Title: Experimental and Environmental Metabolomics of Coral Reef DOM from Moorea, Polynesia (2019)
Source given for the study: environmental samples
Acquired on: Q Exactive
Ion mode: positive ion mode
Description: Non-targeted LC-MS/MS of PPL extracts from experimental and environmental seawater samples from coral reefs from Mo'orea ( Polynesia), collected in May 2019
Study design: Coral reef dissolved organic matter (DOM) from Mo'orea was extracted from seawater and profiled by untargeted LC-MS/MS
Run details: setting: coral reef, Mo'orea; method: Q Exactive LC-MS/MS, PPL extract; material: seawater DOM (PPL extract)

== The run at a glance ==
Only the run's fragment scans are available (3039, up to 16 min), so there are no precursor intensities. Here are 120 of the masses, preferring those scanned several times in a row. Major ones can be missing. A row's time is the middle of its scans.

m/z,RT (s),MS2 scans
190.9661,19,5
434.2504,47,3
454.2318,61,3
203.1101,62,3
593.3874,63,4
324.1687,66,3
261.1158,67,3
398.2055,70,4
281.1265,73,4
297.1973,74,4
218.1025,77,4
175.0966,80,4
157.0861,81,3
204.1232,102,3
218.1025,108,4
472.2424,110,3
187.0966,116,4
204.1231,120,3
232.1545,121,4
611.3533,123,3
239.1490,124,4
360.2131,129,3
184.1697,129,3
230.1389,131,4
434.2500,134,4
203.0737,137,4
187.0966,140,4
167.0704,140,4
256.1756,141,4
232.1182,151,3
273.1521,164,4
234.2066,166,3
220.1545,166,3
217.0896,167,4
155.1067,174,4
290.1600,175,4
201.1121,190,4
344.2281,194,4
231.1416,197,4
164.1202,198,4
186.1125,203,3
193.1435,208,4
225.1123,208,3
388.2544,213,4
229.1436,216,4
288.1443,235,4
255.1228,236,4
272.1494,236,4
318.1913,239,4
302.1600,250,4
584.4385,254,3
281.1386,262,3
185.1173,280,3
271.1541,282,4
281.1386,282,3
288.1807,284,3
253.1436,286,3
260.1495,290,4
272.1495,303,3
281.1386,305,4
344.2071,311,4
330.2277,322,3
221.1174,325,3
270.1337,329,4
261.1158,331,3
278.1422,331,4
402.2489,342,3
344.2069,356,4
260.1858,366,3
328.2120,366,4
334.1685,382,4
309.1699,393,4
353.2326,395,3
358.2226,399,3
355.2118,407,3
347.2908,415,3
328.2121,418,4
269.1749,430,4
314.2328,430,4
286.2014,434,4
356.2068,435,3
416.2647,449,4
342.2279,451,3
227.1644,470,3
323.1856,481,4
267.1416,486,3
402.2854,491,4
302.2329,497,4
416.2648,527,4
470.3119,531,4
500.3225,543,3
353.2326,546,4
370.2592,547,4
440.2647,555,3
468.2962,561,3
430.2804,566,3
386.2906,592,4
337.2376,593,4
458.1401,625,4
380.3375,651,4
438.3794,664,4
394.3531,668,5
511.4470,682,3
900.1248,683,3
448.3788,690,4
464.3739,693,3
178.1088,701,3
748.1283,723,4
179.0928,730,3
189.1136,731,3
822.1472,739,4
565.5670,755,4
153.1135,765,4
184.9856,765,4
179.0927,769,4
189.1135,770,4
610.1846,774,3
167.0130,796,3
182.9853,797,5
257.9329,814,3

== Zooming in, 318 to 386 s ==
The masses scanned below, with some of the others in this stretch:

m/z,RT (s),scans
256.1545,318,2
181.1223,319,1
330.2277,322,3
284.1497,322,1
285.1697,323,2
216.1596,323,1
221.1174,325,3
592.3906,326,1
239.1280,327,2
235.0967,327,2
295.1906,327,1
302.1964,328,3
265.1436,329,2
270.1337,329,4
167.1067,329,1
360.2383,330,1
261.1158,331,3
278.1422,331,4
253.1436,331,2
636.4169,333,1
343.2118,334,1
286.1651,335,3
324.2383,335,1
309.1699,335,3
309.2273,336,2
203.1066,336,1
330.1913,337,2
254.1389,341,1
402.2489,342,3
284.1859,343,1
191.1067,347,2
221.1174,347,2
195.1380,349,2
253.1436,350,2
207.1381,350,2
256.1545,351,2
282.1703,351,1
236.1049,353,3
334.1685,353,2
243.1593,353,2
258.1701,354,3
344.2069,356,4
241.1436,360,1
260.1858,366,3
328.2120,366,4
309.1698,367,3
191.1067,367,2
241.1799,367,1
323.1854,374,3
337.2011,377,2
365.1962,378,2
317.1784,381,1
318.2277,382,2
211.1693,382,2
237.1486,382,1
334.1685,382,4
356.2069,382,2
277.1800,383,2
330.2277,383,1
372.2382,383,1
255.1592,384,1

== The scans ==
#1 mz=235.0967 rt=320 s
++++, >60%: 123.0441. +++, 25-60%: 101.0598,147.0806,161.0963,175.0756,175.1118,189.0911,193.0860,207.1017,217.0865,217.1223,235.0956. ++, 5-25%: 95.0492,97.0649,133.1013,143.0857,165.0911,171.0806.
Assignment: Ion formula C13H15O4+; adduct and structure open. Confidence 1.00.

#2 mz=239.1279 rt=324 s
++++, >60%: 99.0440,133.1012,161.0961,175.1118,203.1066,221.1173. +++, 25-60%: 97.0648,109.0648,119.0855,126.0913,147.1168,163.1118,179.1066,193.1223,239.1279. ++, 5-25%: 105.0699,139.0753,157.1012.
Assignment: Ion formula C13H19O4+; adduct and structure open. Confidence 0.98.
Possible structures for C13H18O4 [M+H]+ (probability):
  CC12CCC(=O)C(CCC(=O)O)C1CCC2=O (6%)
  CC(=O)C=CC12OC1(C)C(O)C(=O)CC2(C)C (in silico) (4%)
  not listed (90%)

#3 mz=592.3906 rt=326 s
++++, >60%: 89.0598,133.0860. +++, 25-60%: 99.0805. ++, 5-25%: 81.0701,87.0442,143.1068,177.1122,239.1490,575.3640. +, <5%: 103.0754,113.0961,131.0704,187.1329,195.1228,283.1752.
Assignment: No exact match. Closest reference: dodecaethylene glycol, OCCOCCOCCOCCOCCOCCOCCOCCOCCOCCOCCOCCO ([M+NH4]+ 564.3590), shifted by +28.0313 (+C2H4). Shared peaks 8, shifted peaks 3. So [M+NH4]+ of C26H54O13. Treat the relationship as a lead only.

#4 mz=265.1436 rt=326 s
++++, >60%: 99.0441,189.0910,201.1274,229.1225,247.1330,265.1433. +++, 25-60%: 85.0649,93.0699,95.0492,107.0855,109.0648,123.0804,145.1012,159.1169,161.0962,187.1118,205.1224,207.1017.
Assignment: Ion formula C15H21O4+; adduct and structure open. Confidence 1.00.

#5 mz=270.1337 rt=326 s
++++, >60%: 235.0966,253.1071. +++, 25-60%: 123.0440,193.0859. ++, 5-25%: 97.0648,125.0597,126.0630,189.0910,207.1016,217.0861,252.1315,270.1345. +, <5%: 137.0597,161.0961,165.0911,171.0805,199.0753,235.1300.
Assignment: Ion C13H20NO5+, likely [M+NH4]+ of C13H16O5; structure open. Confidence 1.00.

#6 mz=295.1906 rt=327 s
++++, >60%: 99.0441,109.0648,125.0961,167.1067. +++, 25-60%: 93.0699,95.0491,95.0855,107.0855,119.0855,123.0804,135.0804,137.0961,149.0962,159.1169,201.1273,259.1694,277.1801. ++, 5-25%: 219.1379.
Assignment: Ion formula C17H27O4+; adduct and structure open. Confidence 1.00.

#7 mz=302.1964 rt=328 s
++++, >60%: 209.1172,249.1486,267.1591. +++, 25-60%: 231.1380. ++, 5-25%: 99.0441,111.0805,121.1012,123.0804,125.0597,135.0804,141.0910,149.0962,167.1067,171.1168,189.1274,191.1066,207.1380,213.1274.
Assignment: Ion formula C15H28NO5+; adduct and structure open. Confidence 1.00.

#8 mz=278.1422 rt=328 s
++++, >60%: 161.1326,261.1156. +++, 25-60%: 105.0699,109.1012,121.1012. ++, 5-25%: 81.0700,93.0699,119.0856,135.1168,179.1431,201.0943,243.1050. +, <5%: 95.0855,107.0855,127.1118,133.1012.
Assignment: Ion C12H24NO4S+, likely [M+NH4]+ of C12H20O4S; structure open. Confidence 0.87.

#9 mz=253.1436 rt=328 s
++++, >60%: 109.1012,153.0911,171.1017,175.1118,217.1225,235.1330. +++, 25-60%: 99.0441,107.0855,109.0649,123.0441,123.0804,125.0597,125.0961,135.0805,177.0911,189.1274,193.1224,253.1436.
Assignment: Ion formula C14H21O4+; adduct and structure open. Confidence 1.00.

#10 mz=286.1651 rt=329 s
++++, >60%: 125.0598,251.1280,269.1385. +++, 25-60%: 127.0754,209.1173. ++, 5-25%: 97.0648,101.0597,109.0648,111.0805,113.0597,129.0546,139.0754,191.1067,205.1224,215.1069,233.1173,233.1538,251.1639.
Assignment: Ion C14H24NO5+, likely [M+NH4]+ of C14H20O5; structure open. Confidence 0.99.
Possible structures for C14H20O5 [M+NH4]+ (probability):
  CC1(C2CCC(C3(C)CCC(=O)O3)O2)CCC(=O)O1 (47%)
  not listed (53%)

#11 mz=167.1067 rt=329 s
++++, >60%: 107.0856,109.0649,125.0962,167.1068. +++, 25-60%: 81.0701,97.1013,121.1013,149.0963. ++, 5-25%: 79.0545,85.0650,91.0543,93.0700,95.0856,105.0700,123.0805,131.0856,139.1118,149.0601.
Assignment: Ion formula C10H15O2+; adduct and structure open. Confidence 1.00.

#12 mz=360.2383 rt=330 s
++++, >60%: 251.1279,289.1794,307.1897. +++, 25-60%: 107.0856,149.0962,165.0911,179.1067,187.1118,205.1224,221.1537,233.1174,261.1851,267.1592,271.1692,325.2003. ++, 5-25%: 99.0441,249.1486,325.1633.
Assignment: Ion C18H34NO6+, likely [M+NH4]+ of C18H30O6; structure open. Confidence 0.98.

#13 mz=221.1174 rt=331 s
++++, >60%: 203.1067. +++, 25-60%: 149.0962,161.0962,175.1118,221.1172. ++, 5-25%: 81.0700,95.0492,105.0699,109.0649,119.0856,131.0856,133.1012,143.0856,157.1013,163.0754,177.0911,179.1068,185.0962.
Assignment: Ion formula C13H17O3+; adduct and structure open. Confidence 1.00.

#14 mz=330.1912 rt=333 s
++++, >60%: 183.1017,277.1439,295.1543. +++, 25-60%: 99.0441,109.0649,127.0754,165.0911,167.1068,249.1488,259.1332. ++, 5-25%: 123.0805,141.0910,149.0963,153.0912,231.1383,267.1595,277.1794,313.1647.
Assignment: Ion C16H28NO6+, likely [M+NH4]+ of C16H24O6; structure open. Confidence 1.00.

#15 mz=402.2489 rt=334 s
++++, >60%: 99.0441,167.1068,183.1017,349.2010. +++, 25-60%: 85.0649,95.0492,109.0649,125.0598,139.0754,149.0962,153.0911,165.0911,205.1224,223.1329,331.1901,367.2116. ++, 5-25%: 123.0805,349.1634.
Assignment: Ion C20H36NO7+, likely [M+NH4]+ of C20H32O7; structure open. Confidence 0.90.

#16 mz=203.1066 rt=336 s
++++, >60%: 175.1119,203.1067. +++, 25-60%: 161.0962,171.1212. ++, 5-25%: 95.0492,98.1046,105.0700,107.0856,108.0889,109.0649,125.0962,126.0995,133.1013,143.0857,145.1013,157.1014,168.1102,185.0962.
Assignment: Ion formula C13H15O2+; adduct and structure open. Confidence 0.99.

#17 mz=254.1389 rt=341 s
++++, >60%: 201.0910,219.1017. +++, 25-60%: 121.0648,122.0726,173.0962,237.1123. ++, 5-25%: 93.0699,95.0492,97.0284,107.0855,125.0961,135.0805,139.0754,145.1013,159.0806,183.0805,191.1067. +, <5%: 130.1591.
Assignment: Tentative composition C13H20NO4+. Confidence 0.53.

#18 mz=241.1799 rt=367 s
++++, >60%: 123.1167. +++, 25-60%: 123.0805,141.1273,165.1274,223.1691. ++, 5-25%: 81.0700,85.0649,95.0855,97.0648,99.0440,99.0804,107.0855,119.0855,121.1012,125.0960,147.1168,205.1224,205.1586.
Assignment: Ion C14H25O3+, likely [M+H]+ of C14H24O3; structure open. Confidence 0.86.

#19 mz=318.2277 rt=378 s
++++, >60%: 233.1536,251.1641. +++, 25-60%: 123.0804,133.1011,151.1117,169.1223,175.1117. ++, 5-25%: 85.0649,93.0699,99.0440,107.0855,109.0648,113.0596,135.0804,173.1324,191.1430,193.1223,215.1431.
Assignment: Ion C16H32NO5+, likely [M+NH4]+ of C16H28O5; structure open. Confidence 0.91.

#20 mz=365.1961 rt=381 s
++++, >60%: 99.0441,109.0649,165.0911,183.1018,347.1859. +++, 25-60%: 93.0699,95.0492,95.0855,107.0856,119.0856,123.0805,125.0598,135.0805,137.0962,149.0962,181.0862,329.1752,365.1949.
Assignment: Ion formula C20H29O6+; adduct and structure open. Confidence 0.99.

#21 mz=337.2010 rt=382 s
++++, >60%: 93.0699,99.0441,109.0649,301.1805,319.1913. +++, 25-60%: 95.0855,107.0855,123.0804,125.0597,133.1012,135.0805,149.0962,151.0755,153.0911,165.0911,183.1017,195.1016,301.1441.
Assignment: Ion formula C19H29O5+; adduct and structure open. Confidence 1.00.

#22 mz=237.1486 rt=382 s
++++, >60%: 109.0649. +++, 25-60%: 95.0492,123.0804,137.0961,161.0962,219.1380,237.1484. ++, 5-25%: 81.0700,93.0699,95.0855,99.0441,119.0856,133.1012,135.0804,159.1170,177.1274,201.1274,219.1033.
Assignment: Ion formula C14H21O3+; adduct and structure open. Confidence 1.00.

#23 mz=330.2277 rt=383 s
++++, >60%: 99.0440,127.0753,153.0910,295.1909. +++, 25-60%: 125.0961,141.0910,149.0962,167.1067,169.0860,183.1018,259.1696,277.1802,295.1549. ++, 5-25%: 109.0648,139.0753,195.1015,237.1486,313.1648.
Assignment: Ion C17H32NO5+, likely [M+NH4]+ of C17H28O5; structure open. Confidence 0.98.

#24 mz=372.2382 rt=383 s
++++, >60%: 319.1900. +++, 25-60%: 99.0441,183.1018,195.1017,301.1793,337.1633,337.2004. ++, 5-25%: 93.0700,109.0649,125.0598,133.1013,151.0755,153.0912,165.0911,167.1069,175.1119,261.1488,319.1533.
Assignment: Ion C19H34NO6+, likely [M+NH4]+ of C19H30O6; structure open. Confidence 0.99.

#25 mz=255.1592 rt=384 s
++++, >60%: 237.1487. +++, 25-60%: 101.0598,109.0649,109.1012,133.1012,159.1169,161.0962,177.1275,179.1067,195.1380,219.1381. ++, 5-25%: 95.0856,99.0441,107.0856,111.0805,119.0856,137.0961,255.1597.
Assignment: Ion C14H23O4+, likely [M+H]+ of C14H22O4; structure open. Confidence 0.84.
Possible structures for C14H22O4 [M+H]+ (probability):
  CC1CCC2C(C)OC3OC4(C)CCC1C32OO4 (10%)
  not listed (90%)

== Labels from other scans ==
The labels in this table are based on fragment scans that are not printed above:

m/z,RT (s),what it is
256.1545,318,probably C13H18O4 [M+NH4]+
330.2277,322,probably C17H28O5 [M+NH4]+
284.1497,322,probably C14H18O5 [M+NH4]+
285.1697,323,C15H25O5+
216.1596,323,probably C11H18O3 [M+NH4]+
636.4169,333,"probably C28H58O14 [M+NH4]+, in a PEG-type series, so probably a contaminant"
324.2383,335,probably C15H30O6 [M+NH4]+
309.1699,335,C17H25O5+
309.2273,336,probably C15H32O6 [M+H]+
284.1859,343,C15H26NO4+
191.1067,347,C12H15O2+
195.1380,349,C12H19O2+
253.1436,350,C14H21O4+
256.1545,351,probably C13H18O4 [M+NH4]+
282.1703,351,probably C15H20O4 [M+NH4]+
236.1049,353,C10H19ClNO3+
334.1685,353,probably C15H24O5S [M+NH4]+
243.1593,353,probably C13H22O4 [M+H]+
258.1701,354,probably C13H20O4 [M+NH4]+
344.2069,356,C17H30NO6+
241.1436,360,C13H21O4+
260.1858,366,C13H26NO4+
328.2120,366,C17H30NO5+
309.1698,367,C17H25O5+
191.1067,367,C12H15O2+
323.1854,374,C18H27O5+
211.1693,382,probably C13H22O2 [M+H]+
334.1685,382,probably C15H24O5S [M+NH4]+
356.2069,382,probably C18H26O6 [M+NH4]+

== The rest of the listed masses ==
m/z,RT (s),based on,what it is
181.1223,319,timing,probably [M+H-H2O]+ of the molecule that gives 216.1596 (C11H18O3)
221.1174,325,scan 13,C13H17O3+
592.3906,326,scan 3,"probably C26H54O13 [M+NH4]+, in a PEG-type series, so probably a contaminant"
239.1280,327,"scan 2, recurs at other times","C13H19O4+ (perhaps background, or a peak's tail)"
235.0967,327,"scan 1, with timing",probably [M+H-H2O]+ of the molecule that gives 270.1337 (C13H16O5)
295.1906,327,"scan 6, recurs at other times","C17H27O4+ (perhaps background, or a peak's tail)"
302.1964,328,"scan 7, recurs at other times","C15H28NO5+ (perhaps background, or a peak's tail)"
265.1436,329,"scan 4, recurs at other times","C15H21O4+ (perhaps background, or a peak's tail)"
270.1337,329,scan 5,probably C13H16O5 [M+NH4]+
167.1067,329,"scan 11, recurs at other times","C10H15O2+ (perhaps background, or a peak's tail)"
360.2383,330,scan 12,probably C18H30O6 [M+NH4]+
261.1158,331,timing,probably [M+H]+ of the molecule that gives 278.1422 (C12H20O4S)
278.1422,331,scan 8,probably C12H20O4S [M+NH4]+
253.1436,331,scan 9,C14H21O4+
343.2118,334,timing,probably [M+H]+ of the molecule that gives 360.2383 (C18H30O6)
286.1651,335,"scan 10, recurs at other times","probably C14H20O5 [M+NH4]+ (perhaps background, or a peak's tail)"
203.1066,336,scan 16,C13H15O2+
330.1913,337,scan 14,probably C16H24O6 [M+NH4]+
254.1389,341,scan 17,tentatively C13H20NO4+
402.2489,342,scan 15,probably C20H32O7 [M+NH4]+
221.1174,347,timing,probably [M+H-H2O]+ of the molecule that gives 256.1545 (C13H18O4)
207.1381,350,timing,probably [M+H-2H2O]+ of the molecule that gives 243.1593 (C13H22O4)
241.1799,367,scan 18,probably C14H24O3 [M+H]+
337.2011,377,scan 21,C19H29O5+
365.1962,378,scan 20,C20H29O6+
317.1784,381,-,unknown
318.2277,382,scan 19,probably C16H28O5 [M+NH4]+
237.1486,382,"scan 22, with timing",probably [M+H-H2O]+ of the molecule that gives 255.1592 (C14H22O4)
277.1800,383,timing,probably [M+H-2H2O]+ of the molecule that gives 330.2277 (C17H28O5)
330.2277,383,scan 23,probably C17H28O5 [M+NH4]+
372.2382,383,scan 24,probably C19H30O6 [M+NH4]+
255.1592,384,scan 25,probably C14H22O4 [M+H]+

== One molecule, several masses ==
- At 323 s, 2 masses probably come from one molecule, C11H18O3: 216.1596 [M+NH4]+ and 181.1223 [M+H-H2O]+.
- At 329 s, 2 masses probably come from one molecule, C13H16O5: 270.1337 [M+NH4]+ and 235.0967 [M+H-H2O]+.
- At 330 s, 2 masses probably come from one molecule, C18H30O6: 360.2383 [M+NH4]+ and 343.2118 [M+H]+.
- At 331 s, 2 masses probably come from one molecule, C12H20O4S: 278.1422 [M+NH4]+ and 261.1158 [M+H]+.
- At 351 s, 2 masses probably come from one molecule, C13H18O4: 256.1545 [M+NH4]+ and 221.1174 [M+H-H2O]+.
- At 353 s, 2 masses probably come from one molecule, C13H22O4: 243.1593 [M+H]+ and 207.1381 [M+H-2H2O]+.
- At 383 s, 2 masses probably come from one molecule, C17H28O5: 330.2277 [M+NH4]+ and 277.1800 [M+H-2H2O]+.
- At 384 s, 2 masses probably come from one molecule, C14H22O4: 255.1592 [M+H]+ and 237.1486 [M+H-H2O]+.